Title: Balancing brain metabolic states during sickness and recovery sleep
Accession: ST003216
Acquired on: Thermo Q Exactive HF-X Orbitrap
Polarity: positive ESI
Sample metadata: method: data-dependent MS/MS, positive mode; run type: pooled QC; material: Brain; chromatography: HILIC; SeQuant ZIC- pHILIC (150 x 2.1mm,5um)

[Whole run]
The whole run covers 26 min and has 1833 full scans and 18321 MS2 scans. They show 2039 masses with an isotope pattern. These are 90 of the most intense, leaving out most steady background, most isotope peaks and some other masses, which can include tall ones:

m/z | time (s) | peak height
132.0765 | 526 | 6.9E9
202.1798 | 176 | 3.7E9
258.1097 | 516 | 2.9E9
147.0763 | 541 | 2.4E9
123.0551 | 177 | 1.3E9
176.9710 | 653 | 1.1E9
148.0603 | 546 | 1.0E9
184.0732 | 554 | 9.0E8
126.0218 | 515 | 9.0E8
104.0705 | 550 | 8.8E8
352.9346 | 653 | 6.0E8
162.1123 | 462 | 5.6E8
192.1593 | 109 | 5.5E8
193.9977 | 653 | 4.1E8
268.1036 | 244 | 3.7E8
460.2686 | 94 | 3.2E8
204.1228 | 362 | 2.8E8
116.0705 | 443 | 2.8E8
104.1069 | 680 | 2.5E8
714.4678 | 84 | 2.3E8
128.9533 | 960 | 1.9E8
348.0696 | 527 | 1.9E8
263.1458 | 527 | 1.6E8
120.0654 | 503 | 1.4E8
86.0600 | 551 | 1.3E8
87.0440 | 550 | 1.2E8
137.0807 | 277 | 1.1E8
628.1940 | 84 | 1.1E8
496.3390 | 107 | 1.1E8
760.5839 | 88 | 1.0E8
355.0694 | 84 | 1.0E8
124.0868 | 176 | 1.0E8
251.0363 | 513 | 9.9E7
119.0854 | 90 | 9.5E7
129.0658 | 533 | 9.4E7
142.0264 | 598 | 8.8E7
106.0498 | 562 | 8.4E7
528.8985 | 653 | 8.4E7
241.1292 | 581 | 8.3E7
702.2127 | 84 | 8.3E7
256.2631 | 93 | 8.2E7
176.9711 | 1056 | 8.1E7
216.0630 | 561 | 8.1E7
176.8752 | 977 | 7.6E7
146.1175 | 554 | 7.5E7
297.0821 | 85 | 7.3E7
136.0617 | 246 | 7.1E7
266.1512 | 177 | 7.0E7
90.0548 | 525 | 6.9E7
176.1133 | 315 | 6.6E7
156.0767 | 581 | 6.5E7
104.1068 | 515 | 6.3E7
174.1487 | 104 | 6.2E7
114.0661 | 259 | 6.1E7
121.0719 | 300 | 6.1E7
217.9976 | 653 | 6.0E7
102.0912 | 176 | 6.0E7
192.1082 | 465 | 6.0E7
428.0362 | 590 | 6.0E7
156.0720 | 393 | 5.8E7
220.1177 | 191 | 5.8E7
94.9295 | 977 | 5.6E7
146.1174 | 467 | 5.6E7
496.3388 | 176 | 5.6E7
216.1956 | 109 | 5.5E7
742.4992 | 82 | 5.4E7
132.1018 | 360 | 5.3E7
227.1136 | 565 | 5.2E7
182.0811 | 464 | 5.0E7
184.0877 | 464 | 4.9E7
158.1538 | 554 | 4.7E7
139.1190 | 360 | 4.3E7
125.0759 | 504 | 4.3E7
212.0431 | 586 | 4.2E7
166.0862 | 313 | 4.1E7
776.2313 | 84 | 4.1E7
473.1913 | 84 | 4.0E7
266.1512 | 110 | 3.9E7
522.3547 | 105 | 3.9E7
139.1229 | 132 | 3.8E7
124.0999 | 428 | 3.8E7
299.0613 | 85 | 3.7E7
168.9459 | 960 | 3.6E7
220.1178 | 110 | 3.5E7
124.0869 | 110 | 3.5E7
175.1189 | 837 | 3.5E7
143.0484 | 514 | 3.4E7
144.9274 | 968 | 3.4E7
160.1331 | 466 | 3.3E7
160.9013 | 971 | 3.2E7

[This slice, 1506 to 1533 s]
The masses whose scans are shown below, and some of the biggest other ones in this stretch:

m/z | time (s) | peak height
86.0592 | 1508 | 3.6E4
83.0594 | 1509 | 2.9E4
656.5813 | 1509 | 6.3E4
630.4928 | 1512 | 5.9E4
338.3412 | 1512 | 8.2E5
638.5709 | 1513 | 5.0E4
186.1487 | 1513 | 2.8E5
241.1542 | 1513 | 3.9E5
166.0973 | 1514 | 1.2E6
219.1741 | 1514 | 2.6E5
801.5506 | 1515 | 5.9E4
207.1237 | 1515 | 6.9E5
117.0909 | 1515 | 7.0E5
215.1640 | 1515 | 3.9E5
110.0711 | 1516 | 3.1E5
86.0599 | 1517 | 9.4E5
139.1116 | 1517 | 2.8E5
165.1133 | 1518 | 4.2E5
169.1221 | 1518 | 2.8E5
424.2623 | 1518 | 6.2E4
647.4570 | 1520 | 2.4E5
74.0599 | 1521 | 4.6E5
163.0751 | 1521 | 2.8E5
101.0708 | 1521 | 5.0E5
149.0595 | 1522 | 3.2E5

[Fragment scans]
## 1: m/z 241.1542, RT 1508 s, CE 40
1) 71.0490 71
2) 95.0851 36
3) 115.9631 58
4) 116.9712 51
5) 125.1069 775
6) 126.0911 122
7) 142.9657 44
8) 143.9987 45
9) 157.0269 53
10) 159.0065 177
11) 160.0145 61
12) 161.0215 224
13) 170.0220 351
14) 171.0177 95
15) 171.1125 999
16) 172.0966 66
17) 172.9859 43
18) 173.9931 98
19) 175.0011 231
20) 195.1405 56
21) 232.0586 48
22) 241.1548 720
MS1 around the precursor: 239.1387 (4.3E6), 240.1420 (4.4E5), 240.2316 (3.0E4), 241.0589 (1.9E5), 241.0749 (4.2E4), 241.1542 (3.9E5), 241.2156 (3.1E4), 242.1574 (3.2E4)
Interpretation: Best ion formula, uncertain: C12H21N2O3+. Estimated probability 0.59.
Peaks:
- 71.0490 C4H7O+
- 125.1069 C7H13N2+
- 126.0911 C7H12NO+
- 171.1125 C8H15N2O2+
- 172.0966 C8H14NO3+
- 241.1548 C12H21N2O3+ (precursor)

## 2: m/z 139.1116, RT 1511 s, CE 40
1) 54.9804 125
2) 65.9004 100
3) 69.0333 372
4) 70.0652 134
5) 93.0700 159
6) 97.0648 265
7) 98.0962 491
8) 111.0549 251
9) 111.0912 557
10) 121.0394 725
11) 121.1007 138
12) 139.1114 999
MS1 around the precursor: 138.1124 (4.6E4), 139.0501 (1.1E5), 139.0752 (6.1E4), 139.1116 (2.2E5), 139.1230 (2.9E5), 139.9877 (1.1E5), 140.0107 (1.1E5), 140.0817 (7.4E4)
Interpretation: Mass differences fit C3H6 to 97.0648. Small ions: 121.1007 C9H13+, 111.0912 C6H11N2+, 98.0962 C6H12N+, 97.0648 C6H9O+, 93.0700 C7H9+, 70.0652 C4H8N+, 69.0333 C4H5O+. Formula: undetermined. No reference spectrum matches. The spectrum may be mixed.

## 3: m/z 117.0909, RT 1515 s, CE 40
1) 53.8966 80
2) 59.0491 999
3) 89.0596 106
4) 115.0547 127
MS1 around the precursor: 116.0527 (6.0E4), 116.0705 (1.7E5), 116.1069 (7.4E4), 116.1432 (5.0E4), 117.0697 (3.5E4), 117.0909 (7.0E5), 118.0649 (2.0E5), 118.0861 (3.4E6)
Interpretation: Ion formula C6H13O2+; adduct and structure open. Estimated probability 1.00.
Peaks:
- 59.0491 C3H7O+
- 89.0596 C4H9O2+

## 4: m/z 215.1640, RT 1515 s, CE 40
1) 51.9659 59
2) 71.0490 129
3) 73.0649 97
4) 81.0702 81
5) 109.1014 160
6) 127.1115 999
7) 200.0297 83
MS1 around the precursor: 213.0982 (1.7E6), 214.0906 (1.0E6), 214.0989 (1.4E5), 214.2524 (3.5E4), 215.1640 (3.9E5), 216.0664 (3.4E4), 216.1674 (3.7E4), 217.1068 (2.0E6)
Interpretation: Ion formula C12H23O3+; adduct and structure open. Estimated probability 0.96.
Peaks:
- 71.0490 C4H7O+
- 73.0649 C4H9O+
- 81.0702 C6H9+
- 109.1014 C8H13+
- 127.1115 C8H15O+

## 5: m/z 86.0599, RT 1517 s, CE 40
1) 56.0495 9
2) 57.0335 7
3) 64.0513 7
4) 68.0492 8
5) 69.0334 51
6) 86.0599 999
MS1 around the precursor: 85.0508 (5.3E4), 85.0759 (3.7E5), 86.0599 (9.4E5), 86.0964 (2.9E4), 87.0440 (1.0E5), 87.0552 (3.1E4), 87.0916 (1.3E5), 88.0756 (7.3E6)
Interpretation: Ion formula C4H8NO+; adduct and structure open. May be an in-source fragment. Estimated probability 1.00.
Peaks:
- 56.0495 C3H6N+
- 57.0335 C3H5O+
- 68.0492 C4H6N+
- 69.0334 C4H5O+
- 86.0599 C4H8NO+ (precursor)

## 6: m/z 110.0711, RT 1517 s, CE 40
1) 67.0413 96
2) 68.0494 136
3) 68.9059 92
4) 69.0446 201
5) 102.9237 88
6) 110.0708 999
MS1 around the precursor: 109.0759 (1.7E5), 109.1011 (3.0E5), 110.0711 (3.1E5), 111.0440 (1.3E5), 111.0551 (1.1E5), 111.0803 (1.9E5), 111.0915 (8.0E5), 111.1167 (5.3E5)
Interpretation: Ion formula C5H8N3+; adduct and structure open. Estimated probability 1.00.
Peaks:
- 68.0494 C4H6N+
- 69.0446 C3H5N2+
- 110.0708 C5H8N3+ (precursor)

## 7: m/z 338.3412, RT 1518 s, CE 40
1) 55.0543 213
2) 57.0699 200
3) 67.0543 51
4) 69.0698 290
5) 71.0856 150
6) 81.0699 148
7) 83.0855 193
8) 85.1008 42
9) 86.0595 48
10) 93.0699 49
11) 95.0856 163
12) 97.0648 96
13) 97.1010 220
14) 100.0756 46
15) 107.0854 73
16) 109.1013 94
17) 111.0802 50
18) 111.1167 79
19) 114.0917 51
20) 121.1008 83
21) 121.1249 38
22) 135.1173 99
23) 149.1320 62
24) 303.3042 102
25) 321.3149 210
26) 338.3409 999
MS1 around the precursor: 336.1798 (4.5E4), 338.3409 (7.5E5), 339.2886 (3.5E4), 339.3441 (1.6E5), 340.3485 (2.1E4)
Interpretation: Lipid FA 22:1 amide (C22H43NO, [M+H]+), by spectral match.
Peaks:
- 55.0543 C4H7+
- 57.0699 C4H9+
- 67.0543 C5H7+
- 69.0698 C5H9+
- 71.0856 C5H11+
- 81.0699 C6H9+
- 83.0855 C6H11+
- 85.1008 C6H13+
- 86.0595 C4H8NO+
- 93.0699 C7H9+
- 95.0856 C7H11+
- 97.0648 C6H9O+
- 97.1010 C7H13+
- 100.0756 C5H10NO+
- 107.0854 C8H11+
- 109.1013 C8H13+
- 111.0802 C7H11O+
- 111.1167 C8H15+
- 114.0917 C6H12NO+
- 121.1008 C9H13+
- 135.1173 C10H15+
- 149.1320 C11H17+
- 303.3042 C22H39+
- 321.3149 C22H41O+
- 338.3409 C22H44NO+ (precursor)

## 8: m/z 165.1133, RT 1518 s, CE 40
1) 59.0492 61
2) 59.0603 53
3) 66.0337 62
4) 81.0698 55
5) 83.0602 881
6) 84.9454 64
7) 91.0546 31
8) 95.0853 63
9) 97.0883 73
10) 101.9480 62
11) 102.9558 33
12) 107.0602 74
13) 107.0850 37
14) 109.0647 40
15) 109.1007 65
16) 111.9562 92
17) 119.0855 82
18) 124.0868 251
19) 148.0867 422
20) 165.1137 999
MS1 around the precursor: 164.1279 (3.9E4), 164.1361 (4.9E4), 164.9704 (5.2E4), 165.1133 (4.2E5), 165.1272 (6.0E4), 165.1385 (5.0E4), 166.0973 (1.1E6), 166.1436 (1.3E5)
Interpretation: Ion formula C8H13N4+; adduct and structure open. Estimated probability 1.00.
Peaks:
- 59.0603 C2H7N2+
- 66.0337 C4H4N+
- 81.0698 C6H9+
- 83.0602 C4H7N2+
- 107.0602 C6H7N2+
- 124.0868 C6H10N3+
- 148.0867 C8H10N3+
- 165.1137 C8H13N4+ (precursor)

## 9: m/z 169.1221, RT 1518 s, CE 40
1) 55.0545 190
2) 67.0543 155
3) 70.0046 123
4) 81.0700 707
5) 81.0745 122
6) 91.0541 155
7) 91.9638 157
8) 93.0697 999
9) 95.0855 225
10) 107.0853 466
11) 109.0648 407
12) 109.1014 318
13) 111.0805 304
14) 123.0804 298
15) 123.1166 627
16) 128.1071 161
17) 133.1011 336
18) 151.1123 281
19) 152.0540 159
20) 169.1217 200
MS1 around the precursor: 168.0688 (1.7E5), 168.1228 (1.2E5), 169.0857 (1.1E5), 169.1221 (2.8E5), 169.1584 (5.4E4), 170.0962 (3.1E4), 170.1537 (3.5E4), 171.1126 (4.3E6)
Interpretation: Likely formula C10H16O2 ([M+H]+, ion C10H17O2+). Estimated probability 0.97. Class: Lactones.
Peaks:
- 55.0545 C4H7+
- 67.0543 C5H7+
- 81.0700 C6H9+
- 91.0541 C7H7+
- 93.0697 C7H9+
- 95.0855 C7H11+
- 107.0853 C8H11+
- 109.0648 C7H9O+
- 109.1014 C8H13+
- 111.0805 C7H11O+
- 123.0804 C8H11O+
- 123.1166 C9H15+
- 133.1011 C10H13+
- 151.1123 C10H15O+
- 169.1217 C10H17O2+ (precursor)

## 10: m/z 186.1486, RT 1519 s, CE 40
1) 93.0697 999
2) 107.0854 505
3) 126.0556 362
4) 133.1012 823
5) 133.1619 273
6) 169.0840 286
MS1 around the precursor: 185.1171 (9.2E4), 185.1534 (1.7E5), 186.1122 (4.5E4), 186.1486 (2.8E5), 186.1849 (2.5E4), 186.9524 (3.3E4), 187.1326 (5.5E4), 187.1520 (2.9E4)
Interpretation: Ion formula C10H20NO2+; adduct and structure open. Estimated probability 1.00.
Peaks:
- 93.0697 C7H9+
- 107.0854 C8H11+
- 133.1012 C10H13+

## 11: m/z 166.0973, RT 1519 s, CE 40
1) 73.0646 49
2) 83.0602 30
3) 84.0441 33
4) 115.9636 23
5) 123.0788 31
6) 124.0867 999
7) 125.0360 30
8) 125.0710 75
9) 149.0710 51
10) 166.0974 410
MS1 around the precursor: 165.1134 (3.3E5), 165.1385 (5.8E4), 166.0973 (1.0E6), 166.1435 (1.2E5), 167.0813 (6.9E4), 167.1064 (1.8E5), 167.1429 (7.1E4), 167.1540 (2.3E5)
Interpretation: Ion formula C8H12N3O+; adduct and structure open. Estimated probability 1.00.
Peaks:
- 73.0646 C4H9O+
- 124.0867 C6H10N3+
- 125.0710 C6H9N2O+
- 149.0710 C8H9N2O+
- 166.0974 C8H12N3O+ (precursor)

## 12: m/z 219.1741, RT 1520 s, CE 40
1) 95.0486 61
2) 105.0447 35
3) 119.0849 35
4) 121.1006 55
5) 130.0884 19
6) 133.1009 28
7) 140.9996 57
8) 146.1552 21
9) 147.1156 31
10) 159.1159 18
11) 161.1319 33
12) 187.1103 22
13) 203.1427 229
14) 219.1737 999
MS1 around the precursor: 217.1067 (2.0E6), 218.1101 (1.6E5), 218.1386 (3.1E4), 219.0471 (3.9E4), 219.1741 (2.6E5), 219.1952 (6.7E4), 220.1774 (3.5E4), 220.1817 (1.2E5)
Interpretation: Ion formula C15H23O+; adduct and structure open. Estimated probability 1.00.
Peaks:
- 95.0486 C6H7O+
- 119.0849 C9H11+
- 121.1006 C9H13+
- 133.1009 C10H13+
- 159.1159 C12H15+
- 161.1319 C12H17+
- 203.1427 C14H19O+
- 219.1737 C15H23O+ (precursor)

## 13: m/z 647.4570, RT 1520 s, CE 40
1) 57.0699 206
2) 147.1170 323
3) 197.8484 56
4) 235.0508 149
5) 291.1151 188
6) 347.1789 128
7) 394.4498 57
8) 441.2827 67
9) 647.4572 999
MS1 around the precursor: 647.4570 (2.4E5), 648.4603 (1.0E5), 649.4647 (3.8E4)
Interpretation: Likely formula C42H63O3P ([M+H]+, ion C42H64O3P+). Estimated probability 0.94.
Peaks:
- 57.0699 C4H9+
- 147.1170 C11H15+
- 235.0508 C12H12O3P+
- 291.1151 C16H20O3P+
- 347.1789 C27H23+
- 647.4572 C42H64O3P+ (precursor)

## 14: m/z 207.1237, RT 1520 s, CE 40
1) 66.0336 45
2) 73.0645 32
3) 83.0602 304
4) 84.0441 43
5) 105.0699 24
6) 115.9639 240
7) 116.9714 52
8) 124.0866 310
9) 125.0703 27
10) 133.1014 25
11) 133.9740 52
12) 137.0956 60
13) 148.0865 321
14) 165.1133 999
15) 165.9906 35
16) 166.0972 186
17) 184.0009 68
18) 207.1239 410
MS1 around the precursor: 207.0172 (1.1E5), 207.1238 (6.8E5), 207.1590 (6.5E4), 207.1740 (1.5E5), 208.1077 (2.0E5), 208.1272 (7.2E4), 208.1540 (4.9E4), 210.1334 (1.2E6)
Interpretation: Ion formula C10H15N4O+; adduct and structure open. Estimated probability 0.95.
Peaks:
- 66.0336 C4H4N+
- 83.0602 C4H7N2+
- 84.0441 C4H6NO+
- 124.0866 C6H10N3+
- 148.0865 C8H10N3+
- 165.1133 C8H13N4+
- 166.0972 C8H12N3O+
- 207.1239 C10H15N4O+ (precursor)

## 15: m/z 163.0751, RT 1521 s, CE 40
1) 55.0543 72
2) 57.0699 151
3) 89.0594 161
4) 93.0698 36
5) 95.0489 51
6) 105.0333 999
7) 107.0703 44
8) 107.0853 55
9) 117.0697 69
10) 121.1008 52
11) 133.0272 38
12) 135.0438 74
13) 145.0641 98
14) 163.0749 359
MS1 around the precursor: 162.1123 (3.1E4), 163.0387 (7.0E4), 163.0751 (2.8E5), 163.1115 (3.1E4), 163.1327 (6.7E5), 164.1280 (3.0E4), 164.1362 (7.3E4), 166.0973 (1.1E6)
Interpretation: Ion formula C10H11O2+; adduct and structure open. Estimated probability 1.00.
Peaks:
- 55.0543 C4H7+
- 95.0489 C6H7O+
- 105.0333 C7H5O+
- 107.0853 C8H11+
- 117.0697 C9H9+
- 135.0438 C8H7O2+
- 145.0641 C10H9O+
- 163.0749 C10H11O2+ (precursor)
Structure candidates for C10H10O2 [M+H]+, most likely first:
- Benzoylacetone, CC(=O)CC(=O)c1ccccc1 (0.28)
- Allyl benzoate, C=CCOC(=O)c1ccccc1 (0.10)
- other (0.62)

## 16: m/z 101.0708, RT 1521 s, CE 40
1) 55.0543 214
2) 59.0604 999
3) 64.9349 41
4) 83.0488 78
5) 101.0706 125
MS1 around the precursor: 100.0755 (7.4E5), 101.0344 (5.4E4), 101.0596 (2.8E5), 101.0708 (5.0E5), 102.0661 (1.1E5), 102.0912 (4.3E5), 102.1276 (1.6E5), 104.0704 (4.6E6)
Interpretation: Likely formula C4H8N2O ([M+H]+, ion C4H9N2O+). Estimated probability 0.97.
Peaks:
- 59.0604 C2H7N2+
- 101.0706 C4H9N2O+ (precursor)

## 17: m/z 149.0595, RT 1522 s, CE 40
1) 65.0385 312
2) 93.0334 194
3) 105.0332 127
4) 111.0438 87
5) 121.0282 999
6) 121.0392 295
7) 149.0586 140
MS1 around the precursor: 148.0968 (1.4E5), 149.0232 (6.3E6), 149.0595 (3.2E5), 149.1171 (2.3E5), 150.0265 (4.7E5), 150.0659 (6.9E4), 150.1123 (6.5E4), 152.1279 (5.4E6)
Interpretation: Ion formula C9H9O2+; adduct and structure open. Estimated probability 1.00.
Peaks:
- 65.0385 C5H5+
- 93.0334 C6H5O+
- 105.0332 C7H5O+
- 111.0438 C6H7O2+
- 121.0282 C7H5O2+
- 149.0586 C9H9O2+ (precursor)
Structure candidates for C9H10O3 [M+H-H2O]+, most likely first:
- Ethyl salicylate, CCOC(=O)c1ccccc1O (0.20)
- 2-Ethoxybenzoic acid, CCOc1ccccc1C(=O)O (0.03)
- other (0.77)

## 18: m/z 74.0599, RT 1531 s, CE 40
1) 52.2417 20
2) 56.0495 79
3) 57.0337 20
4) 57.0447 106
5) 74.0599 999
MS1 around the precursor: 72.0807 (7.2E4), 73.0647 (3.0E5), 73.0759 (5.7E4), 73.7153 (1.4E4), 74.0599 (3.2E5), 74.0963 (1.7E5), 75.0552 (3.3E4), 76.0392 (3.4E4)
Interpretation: Likely formula C3H7NO ([M+H]+, ion C3H8NO+).

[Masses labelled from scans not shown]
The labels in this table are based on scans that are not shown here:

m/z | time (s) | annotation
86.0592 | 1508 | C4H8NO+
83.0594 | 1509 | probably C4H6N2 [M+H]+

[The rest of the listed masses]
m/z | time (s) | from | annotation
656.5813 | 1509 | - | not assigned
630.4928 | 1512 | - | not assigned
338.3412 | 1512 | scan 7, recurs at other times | putatively FA 22:1 amide, C22H43NO [M+H]+, usually a lab contaminant (perhaps background, or a peak's tail)
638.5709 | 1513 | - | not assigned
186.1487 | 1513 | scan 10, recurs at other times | C10H20NO2+ (perhaps background, or a peak's tail)
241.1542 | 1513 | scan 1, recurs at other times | tentatively C12H21N2O3+ (perhaps background, or a peak's tail)
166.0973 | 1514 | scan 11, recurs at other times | C8H12N3O+ (perhaps background, or a peak's tail)
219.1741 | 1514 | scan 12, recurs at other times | C15H23O+ (perhaps background, or a peak's tail)
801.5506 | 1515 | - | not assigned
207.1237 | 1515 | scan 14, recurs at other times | C10H15N4O+ (perhaps background, or a peak's tail)
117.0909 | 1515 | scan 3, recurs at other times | C6H13O2+ (perhaps background, or a peak's tail)
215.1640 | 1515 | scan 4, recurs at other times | C12H23O3+ (perhaps background, or a peak's tail)
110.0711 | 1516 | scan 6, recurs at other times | C5H8N3+ (perhaps background, or a peak's tail)
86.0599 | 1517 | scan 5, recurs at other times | C4H8NO+ (perhaps background, or a peak's tail)
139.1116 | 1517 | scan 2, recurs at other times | not assigned (perhaps background, or a peak's tail)
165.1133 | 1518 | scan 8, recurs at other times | C8H13N4+ (perhaps background, or a peak's tail)
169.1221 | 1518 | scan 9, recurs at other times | probably C10H16O2 [M+H]+ (perhaps background, or a peak's tail)
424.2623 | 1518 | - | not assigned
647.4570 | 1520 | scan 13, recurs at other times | probably C42H63O3P [M+H]+ (perhaps background, or a peak's tail)
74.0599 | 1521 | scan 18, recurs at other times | probably C3H7NO [M+H]+ (perhaps background, or a peak's tail)
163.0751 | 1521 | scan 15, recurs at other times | C10H11O2+ (perhaps background, or a peak's tail)
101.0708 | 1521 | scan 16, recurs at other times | probably C4H8N2O [M+H]+ (perhaps background, or a peak's tail)
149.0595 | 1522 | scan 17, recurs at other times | C9H9O2+ (perhaps background, or a peak's tail)